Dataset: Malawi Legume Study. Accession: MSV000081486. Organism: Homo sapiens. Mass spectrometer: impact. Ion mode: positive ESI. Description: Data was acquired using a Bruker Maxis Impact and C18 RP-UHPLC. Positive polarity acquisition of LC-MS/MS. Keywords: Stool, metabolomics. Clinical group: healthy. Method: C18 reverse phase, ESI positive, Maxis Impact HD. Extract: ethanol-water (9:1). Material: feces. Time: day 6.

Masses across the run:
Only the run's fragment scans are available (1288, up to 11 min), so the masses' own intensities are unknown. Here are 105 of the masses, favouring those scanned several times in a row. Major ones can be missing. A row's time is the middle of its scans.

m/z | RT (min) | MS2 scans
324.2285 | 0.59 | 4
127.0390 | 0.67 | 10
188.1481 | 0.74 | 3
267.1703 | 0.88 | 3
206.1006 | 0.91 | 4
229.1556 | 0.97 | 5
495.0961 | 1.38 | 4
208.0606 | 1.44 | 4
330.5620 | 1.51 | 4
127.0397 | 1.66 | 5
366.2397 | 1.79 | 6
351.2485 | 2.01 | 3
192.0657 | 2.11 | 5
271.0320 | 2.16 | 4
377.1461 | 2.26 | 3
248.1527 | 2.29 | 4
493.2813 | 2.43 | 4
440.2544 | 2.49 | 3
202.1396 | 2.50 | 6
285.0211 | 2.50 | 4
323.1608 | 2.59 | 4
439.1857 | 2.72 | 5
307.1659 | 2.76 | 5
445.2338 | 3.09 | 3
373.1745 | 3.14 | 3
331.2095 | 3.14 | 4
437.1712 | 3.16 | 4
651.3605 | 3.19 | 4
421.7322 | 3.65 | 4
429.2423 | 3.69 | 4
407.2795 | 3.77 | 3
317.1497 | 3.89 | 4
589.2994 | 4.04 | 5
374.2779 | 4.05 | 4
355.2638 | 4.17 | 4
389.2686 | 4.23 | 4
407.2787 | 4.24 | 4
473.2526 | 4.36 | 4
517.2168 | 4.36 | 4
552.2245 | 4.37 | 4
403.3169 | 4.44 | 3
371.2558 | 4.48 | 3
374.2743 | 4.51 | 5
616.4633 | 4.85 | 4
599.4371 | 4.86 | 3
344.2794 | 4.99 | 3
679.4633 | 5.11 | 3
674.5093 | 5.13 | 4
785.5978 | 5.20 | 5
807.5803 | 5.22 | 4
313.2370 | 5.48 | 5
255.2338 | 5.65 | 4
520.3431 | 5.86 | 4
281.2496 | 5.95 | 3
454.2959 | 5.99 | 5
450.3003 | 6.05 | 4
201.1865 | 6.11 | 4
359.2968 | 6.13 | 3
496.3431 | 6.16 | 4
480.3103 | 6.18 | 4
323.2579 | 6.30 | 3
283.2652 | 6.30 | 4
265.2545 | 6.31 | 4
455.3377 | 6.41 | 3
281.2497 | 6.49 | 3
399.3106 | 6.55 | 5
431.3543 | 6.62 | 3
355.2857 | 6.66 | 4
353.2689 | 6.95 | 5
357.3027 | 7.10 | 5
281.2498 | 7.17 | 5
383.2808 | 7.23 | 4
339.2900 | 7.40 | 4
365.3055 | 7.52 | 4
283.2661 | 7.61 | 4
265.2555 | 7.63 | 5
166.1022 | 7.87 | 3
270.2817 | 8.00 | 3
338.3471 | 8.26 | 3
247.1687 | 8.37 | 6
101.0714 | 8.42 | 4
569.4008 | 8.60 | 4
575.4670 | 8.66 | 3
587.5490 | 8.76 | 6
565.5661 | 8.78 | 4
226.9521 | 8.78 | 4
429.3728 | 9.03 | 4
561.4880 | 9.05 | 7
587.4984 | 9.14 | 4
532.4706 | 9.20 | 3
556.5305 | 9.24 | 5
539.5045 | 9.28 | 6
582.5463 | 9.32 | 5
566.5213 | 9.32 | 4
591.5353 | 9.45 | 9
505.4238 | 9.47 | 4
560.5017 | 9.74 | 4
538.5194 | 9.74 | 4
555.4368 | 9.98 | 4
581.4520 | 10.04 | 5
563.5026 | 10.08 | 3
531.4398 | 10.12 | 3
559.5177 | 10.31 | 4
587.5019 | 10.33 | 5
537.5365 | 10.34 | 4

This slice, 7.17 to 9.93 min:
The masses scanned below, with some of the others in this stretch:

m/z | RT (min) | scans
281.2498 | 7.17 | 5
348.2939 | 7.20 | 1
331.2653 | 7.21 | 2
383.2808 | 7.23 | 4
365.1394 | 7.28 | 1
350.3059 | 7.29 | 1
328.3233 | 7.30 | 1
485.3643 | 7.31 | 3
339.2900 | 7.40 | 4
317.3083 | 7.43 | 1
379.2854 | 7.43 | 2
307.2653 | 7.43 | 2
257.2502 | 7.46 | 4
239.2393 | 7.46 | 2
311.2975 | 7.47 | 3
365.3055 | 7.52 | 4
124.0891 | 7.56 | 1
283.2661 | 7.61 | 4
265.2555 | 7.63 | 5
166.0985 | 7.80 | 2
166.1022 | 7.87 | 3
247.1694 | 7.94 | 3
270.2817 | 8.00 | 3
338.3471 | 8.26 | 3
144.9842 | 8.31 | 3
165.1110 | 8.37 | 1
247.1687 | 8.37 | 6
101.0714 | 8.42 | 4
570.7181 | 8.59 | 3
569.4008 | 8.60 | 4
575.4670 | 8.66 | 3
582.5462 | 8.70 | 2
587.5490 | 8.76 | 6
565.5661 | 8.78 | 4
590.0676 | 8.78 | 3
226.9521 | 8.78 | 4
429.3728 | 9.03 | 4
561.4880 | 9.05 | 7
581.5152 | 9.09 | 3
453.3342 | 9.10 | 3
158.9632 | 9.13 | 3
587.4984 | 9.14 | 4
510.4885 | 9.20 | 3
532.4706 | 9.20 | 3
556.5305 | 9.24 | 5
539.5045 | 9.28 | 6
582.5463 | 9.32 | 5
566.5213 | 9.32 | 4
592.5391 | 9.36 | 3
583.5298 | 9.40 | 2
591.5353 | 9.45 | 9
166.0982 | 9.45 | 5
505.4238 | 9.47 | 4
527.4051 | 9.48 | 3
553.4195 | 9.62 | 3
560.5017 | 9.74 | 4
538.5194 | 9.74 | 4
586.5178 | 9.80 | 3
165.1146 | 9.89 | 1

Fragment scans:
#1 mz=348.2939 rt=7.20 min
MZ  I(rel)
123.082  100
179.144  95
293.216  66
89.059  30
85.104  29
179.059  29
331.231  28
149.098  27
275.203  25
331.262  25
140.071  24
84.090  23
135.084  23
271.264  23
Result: Tentative composition C22H38NO2+. A better scan would help confirm this.
Structure candidates for C22H34O2 [M+NH4]+, most likely first:
  Topterone, CCCC1(O)CCC2C3CCC4=CC(=O)CCC4(C)C3CCC21C, p=0.07
  CC(CO)C1CCC2C3CCC4=CC(=O)CCC4(C)C3CCC12C, p=0.03
  something else, p=0.90
Assigned peaks:
  123.082 C8H11O+
  140.071 C7H10NO2+
  149.098 C10H13O+
  179.144 C12H19O+
  271.264 C17H35O2+ loss of C5H3N
  275.203 C18H27O2+ loss of C4H11N
  331.262 C22H35O2+ loss of NH3

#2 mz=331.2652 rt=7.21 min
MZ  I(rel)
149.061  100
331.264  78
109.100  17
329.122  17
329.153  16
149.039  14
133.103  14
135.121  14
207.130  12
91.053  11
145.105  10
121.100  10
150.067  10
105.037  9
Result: Tentative composition C22H35O2+. A better scan would help confirm this.
Assigned peaks:
  109.100 C8H13+
  121.100 C9H13+
  133.103 C10H13+
  149.061 C9H9O2+
  331.264 C22H35O2+ precursor

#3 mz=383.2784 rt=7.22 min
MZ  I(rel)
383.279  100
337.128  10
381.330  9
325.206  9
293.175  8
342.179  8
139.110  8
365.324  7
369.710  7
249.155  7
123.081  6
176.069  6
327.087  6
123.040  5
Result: Tentative composition C22H39O5+. A better scan would help confirm this.

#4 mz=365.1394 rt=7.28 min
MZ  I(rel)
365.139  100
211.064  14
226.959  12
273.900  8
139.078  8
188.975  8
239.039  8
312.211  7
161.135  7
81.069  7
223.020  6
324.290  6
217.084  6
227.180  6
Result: Ion formula C20H22NaO5+; adduct and structure open. Another ion of the same compound would help confirm this.

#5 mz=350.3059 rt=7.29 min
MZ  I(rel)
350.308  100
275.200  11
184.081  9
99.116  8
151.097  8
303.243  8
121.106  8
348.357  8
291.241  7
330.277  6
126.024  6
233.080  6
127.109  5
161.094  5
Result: Tentative composition C22H40NO2+. A better scan would help confirm this.

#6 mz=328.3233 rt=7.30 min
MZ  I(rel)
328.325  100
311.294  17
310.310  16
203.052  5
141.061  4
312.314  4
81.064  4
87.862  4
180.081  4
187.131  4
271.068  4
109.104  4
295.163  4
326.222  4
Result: Ion formula C20H42NO2+; adduct and structure open.

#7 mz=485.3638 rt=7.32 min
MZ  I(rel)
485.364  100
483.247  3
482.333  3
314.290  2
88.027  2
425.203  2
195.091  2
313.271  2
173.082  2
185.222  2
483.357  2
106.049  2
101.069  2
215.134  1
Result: Tentative composition C31H49O4+. A better scan would help confirm this.

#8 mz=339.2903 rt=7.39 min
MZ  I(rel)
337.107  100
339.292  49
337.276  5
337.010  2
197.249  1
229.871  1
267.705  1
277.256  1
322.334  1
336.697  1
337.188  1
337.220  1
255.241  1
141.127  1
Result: Tentative composition C21H39O3+. A better scan would help confirm this. Much of the strong signal is not assigned to this ion.

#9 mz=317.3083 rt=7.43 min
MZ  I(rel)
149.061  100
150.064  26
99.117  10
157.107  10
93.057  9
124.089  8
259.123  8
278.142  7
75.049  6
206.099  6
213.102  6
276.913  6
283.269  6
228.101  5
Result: Tentative composition C19H41O3+. A better scan would help confirm this. Much of the strong signal is not assigned to this ion.

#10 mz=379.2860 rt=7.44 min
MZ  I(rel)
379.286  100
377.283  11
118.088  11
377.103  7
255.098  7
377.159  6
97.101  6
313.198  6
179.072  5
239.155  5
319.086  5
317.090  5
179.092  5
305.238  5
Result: Tentative composition C21H40NaO4+. A better scan would help confirm this.

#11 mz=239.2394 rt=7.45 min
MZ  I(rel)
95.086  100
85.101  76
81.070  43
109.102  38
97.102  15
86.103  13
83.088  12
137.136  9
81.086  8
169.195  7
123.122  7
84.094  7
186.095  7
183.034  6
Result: Ion formula C16H31O+; adduct and structure open. Likely class: Fatty Acyls.
Assigned peaks:
  81.070 C6H9+
  83.088 C6H11+
  85.101 C6H13+
  95.086 C7H11+
  97.102 C7H13+
  109.102 C8H13+
  169.195 C12H25+ loss of C4H6O

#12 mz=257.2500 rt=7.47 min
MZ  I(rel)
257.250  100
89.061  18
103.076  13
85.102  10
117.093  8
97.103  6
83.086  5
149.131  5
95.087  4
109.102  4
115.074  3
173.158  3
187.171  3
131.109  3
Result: Tentative composition C16H33O2+. A better scan would help confirm this.
Assigned peaks:
  83.086 C6H11+
  85.102 C6H13+
  95.087 C7H11+
  97.103 C7H13+
  103.076 C5H11O2+
  109.102 C8H13+
  117.093 C6H13O2+
  131.109 C7H15O2+
  187.171 C11H23O2+ loss of C5H10
  257.250 C16H33O2+ precursor

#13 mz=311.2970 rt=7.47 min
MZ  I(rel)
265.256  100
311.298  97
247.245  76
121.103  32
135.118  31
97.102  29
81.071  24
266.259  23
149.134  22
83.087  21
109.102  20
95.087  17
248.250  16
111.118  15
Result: C20H39O2+; most likely C20H38O2 as [M+H]+. No structure assigned. Likely class: Fatty Acyls.
Assigned peaks:
  81.071 C6H9+
  83.087 C6H11+
  95.087 C7H11+
  97.102 C7H13+
  109.102 C8H13+
  111.118 C8H15+
  121.103 C9H13+
  135.118 C10H15+
  149.134 C11H17+
  247.245 C18H31+
  265.256 C18H33O+ loss of C2H6O
  311.298 C20H39O2+ precursor

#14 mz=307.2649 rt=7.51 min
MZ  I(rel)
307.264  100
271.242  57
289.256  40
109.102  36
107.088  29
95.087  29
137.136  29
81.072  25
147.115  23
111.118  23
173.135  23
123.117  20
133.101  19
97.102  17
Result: Ion formula C20H35O2+; adduct and structure open.
Assigned peaks:
  81.072 C6H9+
  95.087 C7H11+
  97.102 C7H13+
  107.088 C8H11+
  109.102 C8H13+
  111.118 C8H15+
  123.117 C9H15+
  133.101 C10H13+
  271.242 C20H31+ loss of 2 H2O
  289.256 C20H33O+ loss of H2O
  307.264 C20H35O2+ precursor

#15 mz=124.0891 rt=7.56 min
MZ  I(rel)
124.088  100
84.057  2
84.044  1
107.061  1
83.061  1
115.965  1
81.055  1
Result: Ion formula C6H10N3+; adduct and structure open.
Assigned peaks:
  83.061 C4H7N2+ loss of C2H3N
  84.057 C3H6N3+ loss of C3H4
  107.061 C6H7N2+ loss of NH3
  124.088 C6H10N3+ precursor

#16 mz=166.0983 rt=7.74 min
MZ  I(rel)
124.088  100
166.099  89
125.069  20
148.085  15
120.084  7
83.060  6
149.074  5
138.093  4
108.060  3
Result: C8H12N3O+; most likely C8H11N3O as [M+H]+. No structure assigned. Likely class: Organonitrogen compounds.
Structure candidates for C8H11N3O [M+H]+, most likely first:
  N-(4,6-dimethylpyrimidin-2-yl)acetamide, CC(=O)Nc1nc(C)cc(C)n1, p=0.05
  N-(2,5-dimethylpyrimidin-4-yl)acetamide, CC(=O)Nc1nc(C)ncc1C (in silico), p=0.05
  something else, p=0.90
Assigned peaks:
  83.060 C4H7N2+ loss of C4H5NO
  124.088 C6H10N3+ loss of C2H2O
  149.074 C8H9N2O+ loss of NH3
  166.099 C8H12N3O+ precursor

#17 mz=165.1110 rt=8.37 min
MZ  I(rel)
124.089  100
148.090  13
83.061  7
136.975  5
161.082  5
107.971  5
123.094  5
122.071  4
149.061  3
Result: C8H13N4+; most likely C8H12N4 as [M+H]+. No structure assigned.
Structure candidates for C8H12N4 [M+H]+, most likely first:
  N'-(4,6-dimethylpyrimidin-2-yl)ethanimidamide, CC(N)=Nc1nc(C)cc(C)n1, p=0.40
  N'-(2,6-dimethylpyrimidin-4-yl)ethanimidamide, CC(N)=Nc1cc(C)nc(C)n1, p=0.03
  something else, p=0.57
Assigned peaks:
  83.061 C4H7N2+ loss of C4H6N2
  122.071 C6H8N3+ loss of C2H5N
  123.094 C7H11N2+ loss of CH2N2
  124.089 C6H10N3+ loss of C2H3N
  148.090 C8H10N3+ loss of NH3

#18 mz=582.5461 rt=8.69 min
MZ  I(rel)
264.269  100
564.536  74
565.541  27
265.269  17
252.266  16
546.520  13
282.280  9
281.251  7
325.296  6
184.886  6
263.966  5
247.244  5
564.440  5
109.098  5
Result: C36H72NO4+; most likely C36H71NO4 as [M+H]+. No structure assigned. Likely class: Sphingolipids.
Assigned peaks:
  247.244 C18H31+
  264.269 C18H34N+
  281.251 C18H33O2+
  282.280 C18H36NO+
  564.536 C36H70NO3+ loss of H2O

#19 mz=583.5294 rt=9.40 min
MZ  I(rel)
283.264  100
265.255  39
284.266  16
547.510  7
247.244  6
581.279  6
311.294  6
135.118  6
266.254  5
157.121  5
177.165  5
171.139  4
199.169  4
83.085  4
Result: C36H71O5+; most likely C36H70O5 as [M+H]+. No structure assigned. Likely class: Fatty Acyls.
Structure candidates for C36H70O5 [M+H]+, most likely first:
  12-(12-hydroxyoctadecanoyloxy)octadecanoic acid, CCCCCCC(O)CCCCCCCCCCC(=O)OC(CCCCCC)CCCCCCCCCCC(=O)O, p=0.13
  12-(7-hydroxyoctadecanoyloxy)octadecanoic acid, CCCCCCCCCCCC(O)CCCCCC(=O)OC(CCCCCC)CCCCCCCCCCC(=O)O, p=0.06
  something else, p=0.81
Assigned peaks:
  135.118 C10H15+
  171.139 C10H19O2+
  177.165 C13H21+
  199.169 C12H23O2+
  247.244 C18H31+
  265.255 C18H33O+
  283.264 C18H35O2+
  311.294 C20H39O2+
  547.510 C36H67O3+ loss of 2 H2O

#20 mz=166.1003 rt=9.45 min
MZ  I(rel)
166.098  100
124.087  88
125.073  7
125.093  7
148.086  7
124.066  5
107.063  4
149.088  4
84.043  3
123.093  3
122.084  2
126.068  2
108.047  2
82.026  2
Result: C8H12N3O+; most likely C8H11N3O as [M+H]+. No structure assigned. Likely class: Organonitrogen compounds.
Structure candidates for C8H11N3O [M+H]+, most likely first:
  N-(4,6-dimethylpyrimidin-2-yl)acetamide, CC(=O)Nc1nc(C)cc(C)n1, p=0.05
  N-(2,5-dimethylpyrimidin-4-yl)acetamide, CC(=O)Nc1nc(C)ncc1C (in silico), p=0.05
  something else, p=0.90
Assigned peaks:
  124.087 C6H10N3+ loss of C2H2O
  125.073 C6H9N2O+ loss of C2H3N
  148.086 C8H10N3+ loss of H2O
  166.098 C8H12N3O+ precursor

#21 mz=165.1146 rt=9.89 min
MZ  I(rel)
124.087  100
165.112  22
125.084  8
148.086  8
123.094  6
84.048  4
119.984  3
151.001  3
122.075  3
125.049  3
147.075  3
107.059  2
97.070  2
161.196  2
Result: Ion formula C8H13N4+; adduct and structure open.
Assigned peaks:
  123.094 C7H11N2+ loss of CH2N2
  124.087 C6H10N3+ loss of C2H3N
  125.084 C5H9N4+ loss of C3H4

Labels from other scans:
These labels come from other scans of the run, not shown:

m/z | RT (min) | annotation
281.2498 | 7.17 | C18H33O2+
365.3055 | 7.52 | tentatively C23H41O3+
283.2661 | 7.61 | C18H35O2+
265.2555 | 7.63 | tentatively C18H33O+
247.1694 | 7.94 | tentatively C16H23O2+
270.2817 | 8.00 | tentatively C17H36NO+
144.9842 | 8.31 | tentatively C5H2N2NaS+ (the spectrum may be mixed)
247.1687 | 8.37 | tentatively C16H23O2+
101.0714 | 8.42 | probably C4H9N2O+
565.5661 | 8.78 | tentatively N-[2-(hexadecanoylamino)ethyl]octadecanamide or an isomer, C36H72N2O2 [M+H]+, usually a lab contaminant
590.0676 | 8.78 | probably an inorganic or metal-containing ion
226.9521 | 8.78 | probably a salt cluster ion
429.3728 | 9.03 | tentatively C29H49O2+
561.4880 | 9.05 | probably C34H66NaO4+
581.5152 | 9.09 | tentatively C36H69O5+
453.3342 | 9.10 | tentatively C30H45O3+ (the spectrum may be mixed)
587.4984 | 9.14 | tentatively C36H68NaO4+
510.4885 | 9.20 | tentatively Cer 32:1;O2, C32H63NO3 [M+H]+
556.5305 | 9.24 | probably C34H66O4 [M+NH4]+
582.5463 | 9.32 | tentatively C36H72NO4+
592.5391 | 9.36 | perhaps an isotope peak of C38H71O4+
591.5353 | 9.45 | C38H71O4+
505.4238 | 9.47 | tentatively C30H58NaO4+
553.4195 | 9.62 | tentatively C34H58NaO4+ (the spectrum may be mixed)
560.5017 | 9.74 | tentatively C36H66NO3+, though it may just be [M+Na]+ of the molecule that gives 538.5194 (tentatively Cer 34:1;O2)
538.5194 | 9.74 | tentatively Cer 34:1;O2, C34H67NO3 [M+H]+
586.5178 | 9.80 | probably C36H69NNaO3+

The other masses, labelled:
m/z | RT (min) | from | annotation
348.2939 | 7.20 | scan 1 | tentatively C22H38NO2+
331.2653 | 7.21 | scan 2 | tentatively C22H35O2+
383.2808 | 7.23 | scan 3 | tentatively C22H39O5+
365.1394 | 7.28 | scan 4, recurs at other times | probably C20H22NaO5+ (perhaps background, or a peak's tail)
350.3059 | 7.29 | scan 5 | tentatively C22H40NO2+
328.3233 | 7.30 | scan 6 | probably C20H42NO2+
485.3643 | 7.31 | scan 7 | tentatively C31H49O4+
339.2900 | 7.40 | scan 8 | tentatively C21H39O3+ (the spectrum may be mixed)
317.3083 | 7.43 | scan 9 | tentatively C19H41O3+ (the spectrum may be mixed)
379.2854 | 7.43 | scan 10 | tentatively C21H40NaO4+
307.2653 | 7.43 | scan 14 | C20H35O2+
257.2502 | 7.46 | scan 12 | tentatively C16H33O2+
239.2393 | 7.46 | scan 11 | C16H31O+
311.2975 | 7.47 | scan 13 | probably C20H38O2 [M+H]+
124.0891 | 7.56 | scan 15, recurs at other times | C6H10N3+ (perhaps background, or a peak's tail)
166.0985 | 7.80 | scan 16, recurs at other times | probably C8H11N3O [M+H]+ (perhaps background, or a peak's tail)
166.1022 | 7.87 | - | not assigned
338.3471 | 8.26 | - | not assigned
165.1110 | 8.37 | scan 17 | probably C8H12N4 [M+H]+
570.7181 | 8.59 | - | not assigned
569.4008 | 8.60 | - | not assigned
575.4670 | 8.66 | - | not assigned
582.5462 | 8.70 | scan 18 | probably C36H71NO4 [M+H]+
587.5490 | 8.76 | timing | probably [M+Na]+ of the molecule that gives 565.5661 (tentatively N-[2-(hexadecanoylamino)ethyl]octadecanamide or an isomer), usually a lab contaminant
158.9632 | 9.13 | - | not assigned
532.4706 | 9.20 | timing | probably [M+Na]+ of the molecule that gives 510.4885 (tentatively Cer 32:1;O2)
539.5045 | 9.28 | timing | probably [M+H]+ of the molecule that gives 556.5305 (C34H66O4)
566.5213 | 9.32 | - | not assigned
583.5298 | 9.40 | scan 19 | probably C36H70O5 [M+H]+
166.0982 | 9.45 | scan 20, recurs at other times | probably C8H11N3O [M+H]+ (perhaps background, or a peak's tail)
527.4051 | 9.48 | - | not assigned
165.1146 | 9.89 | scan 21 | C8H13N4+

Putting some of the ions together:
- At 8.78 min, 2 masses probably come from one molecule, tentatively N-[2-(hexadecanoylamino)ethyl]octadecanamide or an isomer (C36H72N2O2), usually a lab contaminant: 565.5661 [M+H]+ and 587.5490 [M+Na]+.
- At 9.20 min, 2 masses probably come from one molecule, tentatively Cer 32:1;O2 (C32H63NO3): 510.4885 [M+H]+ and 532.4706 [M+Na]+.
- At 9.24 min, 2 masses probably come from one molecule, C34H66O4: 556.5305 [M+NH4]+ and 539.5045 [M+H]+.